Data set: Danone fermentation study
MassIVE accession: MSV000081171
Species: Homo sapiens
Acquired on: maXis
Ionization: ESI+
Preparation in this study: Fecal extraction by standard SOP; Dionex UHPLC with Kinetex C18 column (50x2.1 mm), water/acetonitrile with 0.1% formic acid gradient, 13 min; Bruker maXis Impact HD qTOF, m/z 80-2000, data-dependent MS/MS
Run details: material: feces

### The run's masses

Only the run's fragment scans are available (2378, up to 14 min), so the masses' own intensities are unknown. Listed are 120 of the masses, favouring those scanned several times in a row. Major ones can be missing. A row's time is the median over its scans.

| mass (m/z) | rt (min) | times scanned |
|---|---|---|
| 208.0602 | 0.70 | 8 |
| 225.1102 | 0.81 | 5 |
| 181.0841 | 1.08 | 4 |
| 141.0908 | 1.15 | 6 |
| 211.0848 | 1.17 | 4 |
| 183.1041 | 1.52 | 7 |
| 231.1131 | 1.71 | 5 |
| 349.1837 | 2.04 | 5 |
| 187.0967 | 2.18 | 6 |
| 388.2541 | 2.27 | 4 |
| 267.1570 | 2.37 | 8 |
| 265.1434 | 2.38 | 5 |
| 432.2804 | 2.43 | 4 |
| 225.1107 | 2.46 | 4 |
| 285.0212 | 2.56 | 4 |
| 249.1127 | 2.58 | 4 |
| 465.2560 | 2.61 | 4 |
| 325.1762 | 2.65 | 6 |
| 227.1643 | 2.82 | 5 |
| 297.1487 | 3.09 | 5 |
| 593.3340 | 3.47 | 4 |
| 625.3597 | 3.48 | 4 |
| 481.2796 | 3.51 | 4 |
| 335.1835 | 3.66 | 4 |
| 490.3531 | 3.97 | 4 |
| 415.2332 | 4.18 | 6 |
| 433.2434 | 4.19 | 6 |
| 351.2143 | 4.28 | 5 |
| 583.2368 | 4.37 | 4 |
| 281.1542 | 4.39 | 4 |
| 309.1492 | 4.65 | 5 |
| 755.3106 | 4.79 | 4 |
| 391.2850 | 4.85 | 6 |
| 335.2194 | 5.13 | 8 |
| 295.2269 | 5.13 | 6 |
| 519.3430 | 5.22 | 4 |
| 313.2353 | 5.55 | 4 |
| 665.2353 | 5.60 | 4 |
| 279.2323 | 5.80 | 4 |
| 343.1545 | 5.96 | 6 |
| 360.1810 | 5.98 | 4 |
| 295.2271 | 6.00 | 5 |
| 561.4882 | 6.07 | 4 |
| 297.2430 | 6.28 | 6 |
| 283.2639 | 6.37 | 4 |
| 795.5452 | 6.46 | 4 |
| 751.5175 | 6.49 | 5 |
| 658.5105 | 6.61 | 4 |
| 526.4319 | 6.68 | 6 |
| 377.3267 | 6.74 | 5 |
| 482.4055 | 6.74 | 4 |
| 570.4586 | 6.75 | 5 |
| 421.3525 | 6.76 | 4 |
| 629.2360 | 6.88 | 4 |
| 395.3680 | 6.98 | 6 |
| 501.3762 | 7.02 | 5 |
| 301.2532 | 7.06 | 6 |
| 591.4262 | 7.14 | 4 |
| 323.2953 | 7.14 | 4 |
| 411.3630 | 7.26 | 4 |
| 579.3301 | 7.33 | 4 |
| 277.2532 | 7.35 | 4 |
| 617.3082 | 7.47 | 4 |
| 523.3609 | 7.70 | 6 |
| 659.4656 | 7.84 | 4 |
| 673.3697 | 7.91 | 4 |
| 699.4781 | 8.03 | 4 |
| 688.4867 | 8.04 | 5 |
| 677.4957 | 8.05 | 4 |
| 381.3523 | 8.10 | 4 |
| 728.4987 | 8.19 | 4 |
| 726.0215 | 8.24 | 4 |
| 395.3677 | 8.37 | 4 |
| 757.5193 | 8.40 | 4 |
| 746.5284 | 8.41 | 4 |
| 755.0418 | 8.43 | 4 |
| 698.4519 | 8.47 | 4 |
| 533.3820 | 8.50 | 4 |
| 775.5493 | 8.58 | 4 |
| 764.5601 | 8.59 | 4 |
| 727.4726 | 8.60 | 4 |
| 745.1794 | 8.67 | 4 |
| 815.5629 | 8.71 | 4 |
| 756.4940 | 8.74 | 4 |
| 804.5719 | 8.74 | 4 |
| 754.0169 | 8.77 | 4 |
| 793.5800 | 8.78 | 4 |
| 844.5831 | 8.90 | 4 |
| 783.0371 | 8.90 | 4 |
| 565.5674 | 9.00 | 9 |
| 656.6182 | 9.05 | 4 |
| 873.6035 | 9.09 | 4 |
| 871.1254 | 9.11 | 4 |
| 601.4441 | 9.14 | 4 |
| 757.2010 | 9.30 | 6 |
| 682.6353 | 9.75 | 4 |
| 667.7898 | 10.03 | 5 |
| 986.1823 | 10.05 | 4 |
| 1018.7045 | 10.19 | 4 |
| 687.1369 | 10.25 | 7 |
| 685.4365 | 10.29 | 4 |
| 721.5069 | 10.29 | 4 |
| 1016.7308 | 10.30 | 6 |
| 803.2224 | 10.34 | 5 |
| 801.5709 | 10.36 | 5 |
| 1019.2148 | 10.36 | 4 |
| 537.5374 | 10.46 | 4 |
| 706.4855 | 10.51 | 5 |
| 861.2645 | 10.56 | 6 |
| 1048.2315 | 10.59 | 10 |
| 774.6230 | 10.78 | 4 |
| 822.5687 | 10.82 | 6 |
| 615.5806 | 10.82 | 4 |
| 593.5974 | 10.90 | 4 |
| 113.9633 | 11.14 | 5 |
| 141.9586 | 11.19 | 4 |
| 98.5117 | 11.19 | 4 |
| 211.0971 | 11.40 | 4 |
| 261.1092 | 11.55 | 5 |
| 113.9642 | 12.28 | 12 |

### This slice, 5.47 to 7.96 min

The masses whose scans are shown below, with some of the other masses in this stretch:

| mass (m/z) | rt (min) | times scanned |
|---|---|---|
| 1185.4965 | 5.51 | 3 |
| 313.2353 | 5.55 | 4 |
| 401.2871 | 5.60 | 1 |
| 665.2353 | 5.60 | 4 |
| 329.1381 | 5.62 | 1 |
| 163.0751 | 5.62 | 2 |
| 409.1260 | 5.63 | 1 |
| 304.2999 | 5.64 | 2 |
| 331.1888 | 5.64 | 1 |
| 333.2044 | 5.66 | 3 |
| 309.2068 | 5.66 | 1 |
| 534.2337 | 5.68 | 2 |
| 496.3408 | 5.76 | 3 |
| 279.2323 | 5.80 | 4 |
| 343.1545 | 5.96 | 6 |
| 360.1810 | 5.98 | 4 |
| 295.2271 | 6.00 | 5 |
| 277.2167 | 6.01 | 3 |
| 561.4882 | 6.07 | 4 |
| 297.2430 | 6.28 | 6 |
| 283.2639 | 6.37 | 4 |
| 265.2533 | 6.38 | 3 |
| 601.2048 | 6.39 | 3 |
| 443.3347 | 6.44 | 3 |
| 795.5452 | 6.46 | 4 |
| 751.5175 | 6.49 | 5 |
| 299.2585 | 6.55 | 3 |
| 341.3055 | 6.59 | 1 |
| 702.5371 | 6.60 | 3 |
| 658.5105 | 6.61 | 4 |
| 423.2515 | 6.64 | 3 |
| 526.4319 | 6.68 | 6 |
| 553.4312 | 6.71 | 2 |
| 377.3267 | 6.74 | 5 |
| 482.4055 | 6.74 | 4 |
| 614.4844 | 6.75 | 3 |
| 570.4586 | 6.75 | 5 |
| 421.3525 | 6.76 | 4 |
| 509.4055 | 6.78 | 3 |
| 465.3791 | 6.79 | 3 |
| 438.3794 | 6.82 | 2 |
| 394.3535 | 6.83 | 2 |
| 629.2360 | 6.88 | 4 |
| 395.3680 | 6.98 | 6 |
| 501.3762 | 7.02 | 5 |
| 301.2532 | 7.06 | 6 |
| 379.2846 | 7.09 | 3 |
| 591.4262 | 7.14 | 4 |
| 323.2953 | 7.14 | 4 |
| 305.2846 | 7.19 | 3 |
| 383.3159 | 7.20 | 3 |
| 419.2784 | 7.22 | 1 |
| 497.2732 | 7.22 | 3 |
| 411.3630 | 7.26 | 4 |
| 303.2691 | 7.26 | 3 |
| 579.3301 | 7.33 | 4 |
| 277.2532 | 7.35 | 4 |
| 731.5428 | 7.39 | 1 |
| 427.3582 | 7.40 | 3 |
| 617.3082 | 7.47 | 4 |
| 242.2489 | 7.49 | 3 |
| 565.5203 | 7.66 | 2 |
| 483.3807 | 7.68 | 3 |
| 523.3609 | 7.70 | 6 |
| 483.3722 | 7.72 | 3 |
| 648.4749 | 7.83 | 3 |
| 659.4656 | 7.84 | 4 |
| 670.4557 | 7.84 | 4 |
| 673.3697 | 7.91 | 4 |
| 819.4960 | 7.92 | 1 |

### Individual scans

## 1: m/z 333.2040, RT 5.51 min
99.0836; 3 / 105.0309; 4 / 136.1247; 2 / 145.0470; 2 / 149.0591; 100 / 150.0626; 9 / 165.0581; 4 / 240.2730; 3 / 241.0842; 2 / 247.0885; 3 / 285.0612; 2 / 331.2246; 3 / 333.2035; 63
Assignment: Likely formula C18H30O4 ([M+Na]+, ion C18H30NaO4+). Another ion of the same compound would help confirm this.
Peak assignments: 105.0309 C5H6NaO+ | 149.0591 C9H9O2+ | 333.2035 precursor

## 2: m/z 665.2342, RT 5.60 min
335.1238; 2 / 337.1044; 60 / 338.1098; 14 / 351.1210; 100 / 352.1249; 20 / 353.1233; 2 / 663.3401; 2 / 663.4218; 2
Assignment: Formula candidates: C26H41N4O14S+ 0.10.

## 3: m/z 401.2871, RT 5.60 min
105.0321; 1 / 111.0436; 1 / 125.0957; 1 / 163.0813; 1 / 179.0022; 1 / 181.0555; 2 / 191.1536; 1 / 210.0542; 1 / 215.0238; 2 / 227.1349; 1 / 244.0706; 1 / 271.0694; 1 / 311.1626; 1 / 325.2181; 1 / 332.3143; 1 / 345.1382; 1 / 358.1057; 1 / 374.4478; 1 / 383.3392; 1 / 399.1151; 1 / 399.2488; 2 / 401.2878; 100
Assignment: Ion formula probably C20H42NaO6+. Another ion of the same compound would help confirm this.

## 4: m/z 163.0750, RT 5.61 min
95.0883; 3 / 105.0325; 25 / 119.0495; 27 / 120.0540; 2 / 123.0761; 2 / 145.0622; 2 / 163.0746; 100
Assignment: Likely formula C10H10O2 ([M+H]+, ion C10H11O2+). A better scan would help confirm this.
Peak assignments: 105.0325 C7H5O+ (loss of C3H6O) | 119.0495 C8H7O+ (loss of C2H4O) | 163.0746 precursor
Candidates for C10H10O2 [M+H]+, with the chance of each: Allyl benzoate, C=CCOC(=O)c1ccccc1 (0.26) | Benzoylacetone, CC(=O)CC(=O)c1ccccc1 (0.07) | 3,4-dimethoxy-7-methylidenebicyclo[4.1.0]hepta-1,3,5-triene, C=C1c2cc(OC)c(OC)cc21 (0.05) | not listed (0.62)

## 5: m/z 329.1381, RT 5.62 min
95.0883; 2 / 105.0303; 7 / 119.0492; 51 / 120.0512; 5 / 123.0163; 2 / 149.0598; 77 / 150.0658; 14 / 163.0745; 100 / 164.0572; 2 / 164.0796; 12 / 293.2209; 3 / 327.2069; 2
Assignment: Likely formula C19H20O5 ([M+H]+, ion C19H21O5+). A better scan would help confirm this.
Peak assignments: 119.0492 C8H7O+ | 149.0598 C9H9O2+ | 163.0745 C10H11O2+

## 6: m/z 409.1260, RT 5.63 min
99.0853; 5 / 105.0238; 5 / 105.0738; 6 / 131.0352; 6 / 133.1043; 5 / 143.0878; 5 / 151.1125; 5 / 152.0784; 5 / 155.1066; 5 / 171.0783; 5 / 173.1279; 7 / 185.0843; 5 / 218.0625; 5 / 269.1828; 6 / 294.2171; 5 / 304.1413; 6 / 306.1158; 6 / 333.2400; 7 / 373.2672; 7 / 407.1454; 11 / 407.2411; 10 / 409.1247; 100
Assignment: Ion formula probably C21H22NaO7+. A better scan would help confirm this.

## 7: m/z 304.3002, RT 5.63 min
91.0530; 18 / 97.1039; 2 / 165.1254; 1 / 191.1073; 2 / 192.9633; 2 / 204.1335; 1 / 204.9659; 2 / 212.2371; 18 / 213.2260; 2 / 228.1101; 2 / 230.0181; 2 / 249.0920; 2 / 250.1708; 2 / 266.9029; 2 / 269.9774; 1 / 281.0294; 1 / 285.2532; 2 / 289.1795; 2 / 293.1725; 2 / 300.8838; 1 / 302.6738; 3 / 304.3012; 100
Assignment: Ion formula probably C21H38N+.

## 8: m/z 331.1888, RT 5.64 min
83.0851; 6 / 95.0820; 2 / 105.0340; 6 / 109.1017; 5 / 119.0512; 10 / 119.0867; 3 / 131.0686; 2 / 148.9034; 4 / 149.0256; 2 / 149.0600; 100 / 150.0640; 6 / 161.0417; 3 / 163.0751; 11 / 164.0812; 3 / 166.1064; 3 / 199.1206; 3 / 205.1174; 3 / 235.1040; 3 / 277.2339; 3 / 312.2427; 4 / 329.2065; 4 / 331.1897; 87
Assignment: Ion formula probably C20H27O4+. A better scan would help confirm this.
Peak assignments: 83.0851 C6H11+ | 105.0340 C7H5O+ | 109.1017 C8H13+ | 149.0600 C9H9O2+ | 163.0751 C10H11O2+ | 331.1897 precursor

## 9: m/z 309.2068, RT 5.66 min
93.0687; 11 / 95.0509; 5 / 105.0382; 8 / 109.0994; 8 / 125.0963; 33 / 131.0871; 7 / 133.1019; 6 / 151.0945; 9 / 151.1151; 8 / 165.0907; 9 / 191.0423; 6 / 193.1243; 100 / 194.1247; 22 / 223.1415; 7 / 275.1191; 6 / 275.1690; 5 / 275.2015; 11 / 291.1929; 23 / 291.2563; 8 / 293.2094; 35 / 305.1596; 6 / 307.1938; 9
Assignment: Ion formula probably C18H29O4+. Much of the strong signal is not assigned to this ion.

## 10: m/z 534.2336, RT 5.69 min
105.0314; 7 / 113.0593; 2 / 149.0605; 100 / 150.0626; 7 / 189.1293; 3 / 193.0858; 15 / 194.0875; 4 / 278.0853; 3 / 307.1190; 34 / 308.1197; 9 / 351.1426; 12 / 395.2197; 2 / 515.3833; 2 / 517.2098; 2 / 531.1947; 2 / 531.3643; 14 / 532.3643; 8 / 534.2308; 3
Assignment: Ion formula probably C27H36NO10+. Another ion of the same compound would help confirm this.
Peak assignments: 149.0605 C9H9O2+ | 193.0858 C11H13O3+ | 307.1190 C19H17NO3+• | 351.1426 C18H23O7+ | 534.2308 precursor

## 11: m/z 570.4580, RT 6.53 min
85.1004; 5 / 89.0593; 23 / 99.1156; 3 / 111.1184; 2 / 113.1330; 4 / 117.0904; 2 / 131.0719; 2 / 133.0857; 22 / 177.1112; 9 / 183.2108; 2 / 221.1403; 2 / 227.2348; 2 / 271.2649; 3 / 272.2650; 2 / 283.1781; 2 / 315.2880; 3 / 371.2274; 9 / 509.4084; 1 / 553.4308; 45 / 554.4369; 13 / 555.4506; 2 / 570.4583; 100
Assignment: Likely formula C29H60O9 ([M+NH4]+, ion C29H64NO9+). Likely class: Organooxygen compounds.
Peak assignments: 85.1004 C6H13+ | 89.0593 C4H9O2+ | 113.1330 C8H17+ | 117.0904 C6H13O2+ | 133.0857 C6H13O3+ | 177.1112 C8H17O4+ | 371.2274 C16H35O9+ | 553.4308 C29H61O9+ (loss of NH3) | 570.4583 precursor
Candidates for C29H60O9 [M+NH4]+, with the chance of each: CCCCCCCCCCCCCOCCOCCOCCOCCOCCOCCOCCOCCO (0.33) | CC(C)CCCCCCCCCCOCCOCCOCCOCCOCCOCCOCCOCCO (0.07) | not listed (0.60)

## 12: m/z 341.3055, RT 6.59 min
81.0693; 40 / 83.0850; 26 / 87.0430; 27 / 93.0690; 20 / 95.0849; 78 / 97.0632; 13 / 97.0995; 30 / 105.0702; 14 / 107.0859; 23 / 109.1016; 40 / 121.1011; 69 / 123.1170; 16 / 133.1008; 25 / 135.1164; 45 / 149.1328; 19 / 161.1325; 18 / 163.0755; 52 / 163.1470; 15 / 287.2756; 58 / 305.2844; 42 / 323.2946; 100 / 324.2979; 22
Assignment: Composition C21H41O3+; not identified further. May be an in-source fragment.
Peak assignments: 81.0693 C6H9+ | 83.0850 C6H11+ | 87.0430 C4H7O2+ | 93.0690 C7H9+ | 95.0849 C7H11+ | 105.0702 C8H9+ | 107.0859 C8H11+ | 109.1016 C8H13+ | 121.1011 C9H13+ | 123.1170 C9H15+ | 133.1008 C10H13+ | 135.1164 C10H15+ | 149.1328 C11H17+ | 161.1325 C12H17+ | 163.1470 C12H19+ | 305.2844 C21H37O+ (loss of 2 H2O) | 323.2946 C21H39O2+ (loss of H2O)

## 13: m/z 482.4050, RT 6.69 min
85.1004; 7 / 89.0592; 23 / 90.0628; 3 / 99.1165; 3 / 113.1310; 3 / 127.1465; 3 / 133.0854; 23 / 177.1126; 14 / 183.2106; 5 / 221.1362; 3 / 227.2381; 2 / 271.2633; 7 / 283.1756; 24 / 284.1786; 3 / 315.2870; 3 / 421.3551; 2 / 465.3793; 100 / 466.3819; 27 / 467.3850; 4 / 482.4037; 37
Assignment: Likely formula C25H52O7 ([M+NH4]+, ion C25H56NO7+). Likely class: Organooxygen compounds.
Peak assignments: 85.1004 C6H13+ | 183.2106 C13H27+ | 283.1756 C12H27O7+ | 465.3793 C25H53O7+ (loss of NH3) | 482.4037 precursor
Candidates for C25H52O7 [M+NH4]+, with the chance of each: CCCCCCCCCCCCCOCCOCCOCCOCCOCCOCCO (0.33) | CC(C)CCCCCCCCCCOCCOCCOCCOCCOCCOCCO (0.15) | not listed (0.52)

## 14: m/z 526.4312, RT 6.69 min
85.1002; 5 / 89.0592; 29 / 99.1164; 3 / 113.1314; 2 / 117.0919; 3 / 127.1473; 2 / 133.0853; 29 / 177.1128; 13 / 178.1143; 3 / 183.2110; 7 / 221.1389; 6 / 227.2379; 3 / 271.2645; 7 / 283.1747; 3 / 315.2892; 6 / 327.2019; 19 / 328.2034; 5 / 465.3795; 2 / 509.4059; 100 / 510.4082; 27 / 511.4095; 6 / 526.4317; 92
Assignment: Likely formula C27H56O8 ([M+NH4]+, ion C27H60NO8+). Likely class: Organooxygen compounds.
Peak assignments: 85.1002 C6H13+ | 183.2110 C13H27+ | 327.2019 C14H31O8+ | 509.4059 C27H57O8+ (loss of NH3) | 526.4317 precursor
Candidates for C27H56O8 [M+NH4]+, with the chance of each: CCCCCCCCCCCCCOCCOCCOCCOCCOCCOCCOCCO (0.23) | CC(C)CCCCCCCCCCOCCOCCOCCOCCOCCOCCOCCO (0.16) | not listed (0.61)

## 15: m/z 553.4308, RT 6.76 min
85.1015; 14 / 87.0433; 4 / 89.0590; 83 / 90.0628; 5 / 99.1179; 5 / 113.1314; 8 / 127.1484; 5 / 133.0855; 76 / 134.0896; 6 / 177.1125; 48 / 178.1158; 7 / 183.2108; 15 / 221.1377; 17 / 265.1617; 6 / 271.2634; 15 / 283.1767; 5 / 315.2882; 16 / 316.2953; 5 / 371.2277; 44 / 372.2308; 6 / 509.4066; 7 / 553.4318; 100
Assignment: This mass peaks at the same time as that of scan 11, and together they fit one molecule, C29H60O9, as [M+NH4]+ there and [M+H]+ here. The ion is then C29H61O9+.
Peak assignments: 85.1015 C6H13+ | 87.0433 C4H7O2+ | 89.0590 C4H9O2+ | 113.1314 C8H17+ | 127.1484 C9H19+ | 133.0855 C6H13O3+ | 177.1125 C8H17O4+ | 183.2108 C13H27+ | 221.1377 C10H21O5+ | 271.2634 C17H35O2+ | 315.2882 C19H39O3+ | 371.2277 C16H35O9+ | 553.4318 precursor
Candidates for C29H60O9 [M+H]+, with the chance of each: CCCCCCCCCCCCCOCCOCCOCCOCCOCCOCCOCCOCCO (0.36) | CC(C)CCCCCCCCCCOCCOCCOCCOCCOCCOCCOCCOCCO (0.05) | not listed (0.59)

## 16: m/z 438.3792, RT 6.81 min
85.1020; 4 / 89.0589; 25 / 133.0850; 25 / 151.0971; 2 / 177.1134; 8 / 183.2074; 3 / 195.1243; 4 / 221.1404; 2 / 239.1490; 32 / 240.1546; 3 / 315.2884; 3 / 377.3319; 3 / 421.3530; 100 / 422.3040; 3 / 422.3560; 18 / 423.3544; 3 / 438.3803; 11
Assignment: Likely formula C23H48O6 ([M+NH4]+, ion C23H52NO6+). Likely class: Organooxygen compounds.
Peak assignments: 239.1490 C10H23O6+ | 421.3530 C23H49O6+ (loss of NH3) | 438.3803 precursor
Candidates for C23H48O6 [M+NH4]+, with the chance of each: 2-[2-[2-[2-(2-tridecoxyethoxy)ethoxy]ethoxy]ethoxy]ethanol, CCCCCCCCCCCCCOCCOCCOCCOCCOCCO (0.37) | CCCCCCCCCCC(C)COCCOCCOCCOCCOCCO (in silico) (0.03) | not listed (0.60)

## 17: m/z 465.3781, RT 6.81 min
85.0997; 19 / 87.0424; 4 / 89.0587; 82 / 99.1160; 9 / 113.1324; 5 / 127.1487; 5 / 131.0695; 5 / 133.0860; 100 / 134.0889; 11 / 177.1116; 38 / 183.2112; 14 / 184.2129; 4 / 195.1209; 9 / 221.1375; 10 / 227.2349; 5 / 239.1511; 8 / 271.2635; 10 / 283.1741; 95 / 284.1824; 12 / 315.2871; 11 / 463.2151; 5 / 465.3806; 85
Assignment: Appears at about the same time as scan 13, and the two masses fit one molecule, C25H52O7, as [M+NH4]+ there and [M+H]+ here. That would make the ion C25H53O7+.
Peak assignments: 99.1160 C7H15+ | 113.1324 C8H17+ | 127.1487 C9H19+ | 131.0695 C6H11O3+ | 183.2112 C13H27+ | 271.2635 C17H35O2+ | 283.1741 C12H27O7+ | 465.3806 precursor
Candidates for C25H52O7 [M+H]+, with the chance of each: CCCCCCCCCCCCCOCCOCCOCCOCCOCCOCCO (0.34) | CC(C)CCCCCCCCCCOCCOCCOCCOCCOCCOCCO (0.13) | not listed (0.53)

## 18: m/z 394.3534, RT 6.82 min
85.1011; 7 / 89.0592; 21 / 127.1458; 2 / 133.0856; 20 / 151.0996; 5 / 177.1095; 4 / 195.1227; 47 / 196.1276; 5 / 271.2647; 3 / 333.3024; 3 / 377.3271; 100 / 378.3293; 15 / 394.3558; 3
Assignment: Likely formula C21H44O5 ([M+NH4]+, ion C21H48NO5+). Likely class: Organooxygen compounds.
Peak assignments: 85.1011 C6H13+ | 195.1227 C8H19O5+ | 377.3271 C21H45O5+ (loss of NH3) | 394.3558 precursor
Candidates for C21H44O5 [M+NH4]+, with the chance of each: 2-[2-[2-(2-tridecoxyethoxy)ethoxy]ethoxy]ethanol, CCCCCCCCCCCCCOCCOCCOCCOCCO (0.26) | 2-[2-[2-[2-(11-methyldodecoxy)ethoxy]ethoxy]ethoxy]ethanol, CC(C)CCCCCCCCCCOCCOCCOCCOCCO (0.03) | not listed (0.71)

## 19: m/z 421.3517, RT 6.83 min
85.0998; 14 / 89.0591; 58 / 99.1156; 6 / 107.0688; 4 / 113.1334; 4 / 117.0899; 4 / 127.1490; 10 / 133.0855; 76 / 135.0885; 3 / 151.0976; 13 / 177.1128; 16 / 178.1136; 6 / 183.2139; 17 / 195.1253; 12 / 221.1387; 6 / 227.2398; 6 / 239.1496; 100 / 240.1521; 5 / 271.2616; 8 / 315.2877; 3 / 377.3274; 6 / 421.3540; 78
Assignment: Appears at about the same time as scan 16, and together they fit one molecule, C23H48O6, as [M+NH4]+ there and [M+H]+ here. That would make the ion C23H49O6+.
Peak assignments: 239.1496 C10H23O6+ | 377.3274 C21H45O5+ (loss of C2H4O) | 421.3540 precursor
Candidates for C23H48O6 [M+H]+, with the chance of each: 2-[2-[2-[2-(2-tridecoxyethoxy)ethoxy]ethoxy]ethoxy]ethanol, CCCCCCCCCCCCCOCCOCCOCCOCCOCCO (0.46) | CC(C)CC(C)CC(C)CC(C)COCCOCCOCCOCCOCCO (0.04) | CC(C)CC(C)CCCC(C)CCOCCOCCOCCOCCOCCO (0.03) | not listed (0.47)

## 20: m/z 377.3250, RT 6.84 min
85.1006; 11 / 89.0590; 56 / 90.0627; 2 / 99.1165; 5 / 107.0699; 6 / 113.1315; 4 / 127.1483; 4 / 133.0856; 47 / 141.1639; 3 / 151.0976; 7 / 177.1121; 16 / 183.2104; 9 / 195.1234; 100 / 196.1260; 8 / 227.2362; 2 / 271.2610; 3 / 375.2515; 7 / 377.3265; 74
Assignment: Likely formula C21H44O5 ([M+H]+, ion C21H45O5+). Likely class: Organooxygen compounds.
Peak assignments: 85.1006 C6H13+ | 99.1165 C7H15+ | 107.0699 C4H11O3+ | 183.2104 C13H27+ | 195.1234 C8H19O5+ | 377.3265 precursor
Candidates for C21H44O5 [M+H]+, with the chance of each: 2-[2-[2-(2-tridecoxyethoxy)ethoxy]ethoxy]ethanol, CCCCCCCCCCCCCOCCOCCOCCOCCO (0.43) | 2-[2-[2-[2-(11-methyldodecoxy)ethoxy]ethoxy]ethoxy]ethanol, CC(C)CCCCCCCCCCOCCOCCOCCOCCO (0.05) | not listed (0.52)

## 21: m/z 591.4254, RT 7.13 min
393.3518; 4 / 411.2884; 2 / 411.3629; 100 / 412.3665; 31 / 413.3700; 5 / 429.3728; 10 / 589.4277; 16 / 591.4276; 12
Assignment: Likely formula C35H58O7 ([M+H]+, ion C35H59O7+).
Peak assignments: 411.3629 C29H47O+ | 429.3728 C29H49O2+ | 591.4276 precursor
Candidates for C35H58O7 [M+H]+, with the chance of each: CCC(CCC(C)C1CCC2C3C(=O)C=C4CC(OC5OC(CO)C(O)C(O)C5O)CCC4(C)C3CCC12C)C(C)C (0.47) | not listed (0.53)

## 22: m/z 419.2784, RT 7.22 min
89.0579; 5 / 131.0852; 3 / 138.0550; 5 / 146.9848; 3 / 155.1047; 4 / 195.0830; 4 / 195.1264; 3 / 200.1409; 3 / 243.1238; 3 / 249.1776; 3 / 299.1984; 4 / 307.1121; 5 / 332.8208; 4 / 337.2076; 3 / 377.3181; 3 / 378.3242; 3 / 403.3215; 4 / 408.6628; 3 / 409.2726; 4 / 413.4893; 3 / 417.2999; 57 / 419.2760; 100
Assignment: Low-mass fragments fit 138.0550 C7H8NO2+, 131.0852 C10H11+.

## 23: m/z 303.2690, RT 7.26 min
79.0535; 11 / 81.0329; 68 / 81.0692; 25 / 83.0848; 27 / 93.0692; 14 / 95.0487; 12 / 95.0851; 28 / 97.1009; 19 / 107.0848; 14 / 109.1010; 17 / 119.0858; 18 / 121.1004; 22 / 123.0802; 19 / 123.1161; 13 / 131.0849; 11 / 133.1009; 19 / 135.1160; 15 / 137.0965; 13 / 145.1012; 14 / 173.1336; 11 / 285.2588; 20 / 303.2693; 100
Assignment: Composition C21H35O+; not identified further.
Peak assignments: 79.0535 C6H7+ | 81.0329 C5H5O+ | 81.0692 C6H9+ | 83.0848 C6H11+ | 93.0692 C7H9+ | 95.0487 C6H7O+ | 95.0851 C7H11+ | 97.1009 C7H13+ | 107.0848 C8H11+ | 109.1010 C8H13+ | 119.0858 C9H11+ | 121.1004 C9H13+ | 123.0802 C8H11O+ | 123.1161 C9H15+ | 131.0849 C10H11+ | 133.1009 C10H13+ | 135.1160 C10H15+ | 137.0965 C9H13O+ | 145.1012 C11H13+ | 303.2693 precursor

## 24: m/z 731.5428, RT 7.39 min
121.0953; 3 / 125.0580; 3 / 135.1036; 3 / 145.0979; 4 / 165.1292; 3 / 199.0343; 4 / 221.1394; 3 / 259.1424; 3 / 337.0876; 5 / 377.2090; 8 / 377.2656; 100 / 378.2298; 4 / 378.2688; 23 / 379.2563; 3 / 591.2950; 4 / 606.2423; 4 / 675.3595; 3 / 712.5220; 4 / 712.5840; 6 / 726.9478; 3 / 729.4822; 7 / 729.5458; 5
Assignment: Ion formula probably C42H76NaO8+. A better scan would help confirm this.
Peak assignments: 337.0876 C14H18NaO8+ | 377.2656 C21H38NaO4+

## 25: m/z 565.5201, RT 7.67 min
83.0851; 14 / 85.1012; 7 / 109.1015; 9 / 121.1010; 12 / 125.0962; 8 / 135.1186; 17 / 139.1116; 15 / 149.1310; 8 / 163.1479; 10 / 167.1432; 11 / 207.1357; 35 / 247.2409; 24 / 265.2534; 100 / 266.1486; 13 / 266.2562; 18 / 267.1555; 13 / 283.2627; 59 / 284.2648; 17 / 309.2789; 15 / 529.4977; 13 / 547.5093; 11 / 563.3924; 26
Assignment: Composition C36H69O4+; not identified further. Likely class: Fatty Acyls.
Peak assignments: 83.0851 C6H11+ | 85.1012 C6H13+ | 109.1015 C8H13+ | 121.1010 C9H13+ | 125.0962 C8H13O+ | 139.1116 C9H15O+ | 163.1479 C12H19+ | 167.1432 C11H19O+ | 247.2409 C18H31+ | 265.2534 C18H33O+ | 283.2627 C18H35O2+ | 309.2789 C20H37O2+ | 529.4977 C36H65O2+ (loss of 2 H2O) | 547.5093 C36H67O3+ (loss of H2O)

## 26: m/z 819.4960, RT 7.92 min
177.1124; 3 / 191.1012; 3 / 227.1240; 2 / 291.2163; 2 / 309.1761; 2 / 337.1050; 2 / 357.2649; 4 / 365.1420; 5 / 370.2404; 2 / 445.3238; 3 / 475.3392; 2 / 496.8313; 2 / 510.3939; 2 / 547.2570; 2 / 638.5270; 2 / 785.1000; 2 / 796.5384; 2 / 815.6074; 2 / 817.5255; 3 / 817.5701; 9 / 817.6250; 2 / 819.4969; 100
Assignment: Ion formula probably C44H77KO9P+. Another ion of the same compound would help confirm this.

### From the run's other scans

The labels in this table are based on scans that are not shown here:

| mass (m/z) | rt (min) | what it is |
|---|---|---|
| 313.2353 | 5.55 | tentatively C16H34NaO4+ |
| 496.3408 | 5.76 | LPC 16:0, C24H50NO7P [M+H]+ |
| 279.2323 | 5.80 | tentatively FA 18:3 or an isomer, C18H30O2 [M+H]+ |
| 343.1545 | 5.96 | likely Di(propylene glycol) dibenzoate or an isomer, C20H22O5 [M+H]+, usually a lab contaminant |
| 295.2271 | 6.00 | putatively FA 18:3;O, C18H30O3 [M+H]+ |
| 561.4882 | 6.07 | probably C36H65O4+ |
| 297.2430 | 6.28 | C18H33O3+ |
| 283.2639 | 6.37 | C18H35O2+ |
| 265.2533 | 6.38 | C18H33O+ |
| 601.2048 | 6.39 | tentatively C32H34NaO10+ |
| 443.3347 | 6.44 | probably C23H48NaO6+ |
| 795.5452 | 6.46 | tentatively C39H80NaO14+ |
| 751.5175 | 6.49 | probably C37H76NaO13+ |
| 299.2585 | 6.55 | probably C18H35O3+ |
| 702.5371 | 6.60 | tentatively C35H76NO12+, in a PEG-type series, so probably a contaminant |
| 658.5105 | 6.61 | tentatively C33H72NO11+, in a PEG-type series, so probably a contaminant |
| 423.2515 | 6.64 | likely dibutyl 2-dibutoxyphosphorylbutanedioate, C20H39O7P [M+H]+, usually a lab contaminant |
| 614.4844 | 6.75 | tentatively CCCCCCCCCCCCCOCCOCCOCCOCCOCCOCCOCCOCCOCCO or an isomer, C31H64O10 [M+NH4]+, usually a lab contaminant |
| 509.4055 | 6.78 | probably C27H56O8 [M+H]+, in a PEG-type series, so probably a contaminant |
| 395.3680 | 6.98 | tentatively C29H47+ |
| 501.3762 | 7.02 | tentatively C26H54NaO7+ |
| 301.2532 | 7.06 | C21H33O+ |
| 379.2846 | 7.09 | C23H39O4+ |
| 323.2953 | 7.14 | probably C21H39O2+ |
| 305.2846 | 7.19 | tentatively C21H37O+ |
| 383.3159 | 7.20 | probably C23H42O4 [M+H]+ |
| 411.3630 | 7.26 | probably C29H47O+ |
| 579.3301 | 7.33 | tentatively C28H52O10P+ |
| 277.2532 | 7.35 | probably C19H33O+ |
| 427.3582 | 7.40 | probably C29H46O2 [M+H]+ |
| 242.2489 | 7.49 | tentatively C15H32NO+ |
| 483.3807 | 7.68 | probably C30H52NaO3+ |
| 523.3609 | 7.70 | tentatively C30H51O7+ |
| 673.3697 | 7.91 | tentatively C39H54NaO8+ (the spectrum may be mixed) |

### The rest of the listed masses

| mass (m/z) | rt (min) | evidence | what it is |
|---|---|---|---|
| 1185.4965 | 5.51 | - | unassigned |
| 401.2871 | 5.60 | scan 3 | tentatively C20H42NaO6+ |
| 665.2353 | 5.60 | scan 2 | unassigned |
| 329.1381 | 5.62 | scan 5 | probably C19H20O5 [M+H]+ |
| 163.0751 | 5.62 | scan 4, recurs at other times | probably C10H10O2 [M+H]+ (perhaps background, or a peak's tail) |
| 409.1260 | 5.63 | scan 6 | tentatively C21H22NaO7+ |
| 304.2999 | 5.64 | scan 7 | tentatively C21H38N+ |
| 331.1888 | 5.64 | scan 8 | tentatively C20H27O4+ |
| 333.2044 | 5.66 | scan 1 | probably C18H30O4 [M+Na]+ |
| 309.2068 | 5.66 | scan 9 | tentatively C18H29O4+ (the spectrum may be mixed) |
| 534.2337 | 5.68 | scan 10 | tentatively C27H36NO10+ |
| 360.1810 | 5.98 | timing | probably [M+NH4]+ of the molecule that gives 343.1545 (likely Di(propylene glycol) dibenzoate or an isomer), usually a lab contaminant |
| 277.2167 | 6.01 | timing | probably [M+H-H2O]+ of the molecule that gives 295.2271 (putatively FA 18:3;O) |
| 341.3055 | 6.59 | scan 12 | C21H41O3+ |
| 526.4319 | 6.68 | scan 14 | probably C27H56O8 [M+NH4]+, in a PEG-type series, so probably a contaminant |
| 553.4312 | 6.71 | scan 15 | probably C29H60O9 [M+H]+, in a PEG-type series, so probably a contaminant |
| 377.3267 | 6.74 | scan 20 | probably C21H44O5 [M+H]+, in a PEG-type series, so probably a contaminant |
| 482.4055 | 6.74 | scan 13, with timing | probably [M+NH4]+ of the molecule that gives 465.3791 (C25H52O7), in a PEG-type series, so probably a contaminant |
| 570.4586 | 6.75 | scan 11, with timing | probably [M+NH4]+ of the molecule that gives 553.4312 (C29H60O9), in a PEG-type series, so probably a contaminant |
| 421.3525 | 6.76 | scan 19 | probably C23H48O6 [M+H]+, in a PEG-type series, so probably a contaminant |
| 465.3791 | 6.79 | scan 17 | probably C25H52O7 [M+H]+, in a PEG-type series, so probably a contaminant |
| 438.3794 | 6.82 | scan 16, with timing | probably [M+NH4]+ of the molecule that gives 421.3525 (C23H48O6), in a PEG-type series, so probably a contaminant |
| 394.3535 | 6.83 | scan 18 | probably C21H44O5 [M+NH4]+, in a PEG-type series, so probably a contaminant |
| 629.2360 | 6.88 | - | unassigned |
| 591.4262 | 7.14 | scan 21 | probably C35H58O7 [M+H]+ |
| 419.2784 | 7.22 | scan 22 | unassigned |
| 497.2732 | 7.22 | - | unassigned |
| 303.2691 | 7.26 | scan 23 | C21H35O+ |
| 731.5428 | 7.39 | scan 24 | tentatively C42H76NaO8+ |
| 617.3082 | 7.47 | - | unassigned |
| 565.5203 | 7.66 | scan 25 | C36H69O4+ |
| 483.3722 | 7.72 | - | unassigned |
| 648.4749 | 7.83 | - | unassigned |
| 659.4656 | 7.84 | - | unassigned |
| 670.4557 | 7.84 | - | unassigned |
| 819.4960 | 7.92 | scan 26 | tentatively C44H77KO9P+ |

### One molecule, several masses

- At 5.96 min, 2 masses probably come from one molecule, likely Di(propylene glycol) dibenzoate or an isomer (C20H22O5), usually a lab contaminant: 343.1545 [M+H]+ and 360.1810 [M+NH4]+.
- At 6.00 min, 2 masses probably come from one molecule, putatively FA 18:3;O (C18H30O3): 295.2271 [M+H]+ and 277.2167 [M+H-H2O]+.
- At 6.71 min, 2 masses probably come from one molecule, C29H60O9, in a PEG-type series, so probably a contaminant: 553.4312 [M+H]+ and 570.4586 [M+NH4]+.
- At 6.76 min, 2 masses probably come from one molecule, C23H48O6, in a PEG-type series, so probably a contaminant: 421.3525 [M+H]+ and 438.3794 [M+NH4]+.
- At 6.79 min, 2 masses probably come from one molecule, C25H52O7, in a PEG-type series, so probably a contaminant: 465.3791 [M+H]+ and 482.4055 [M+NH4]+.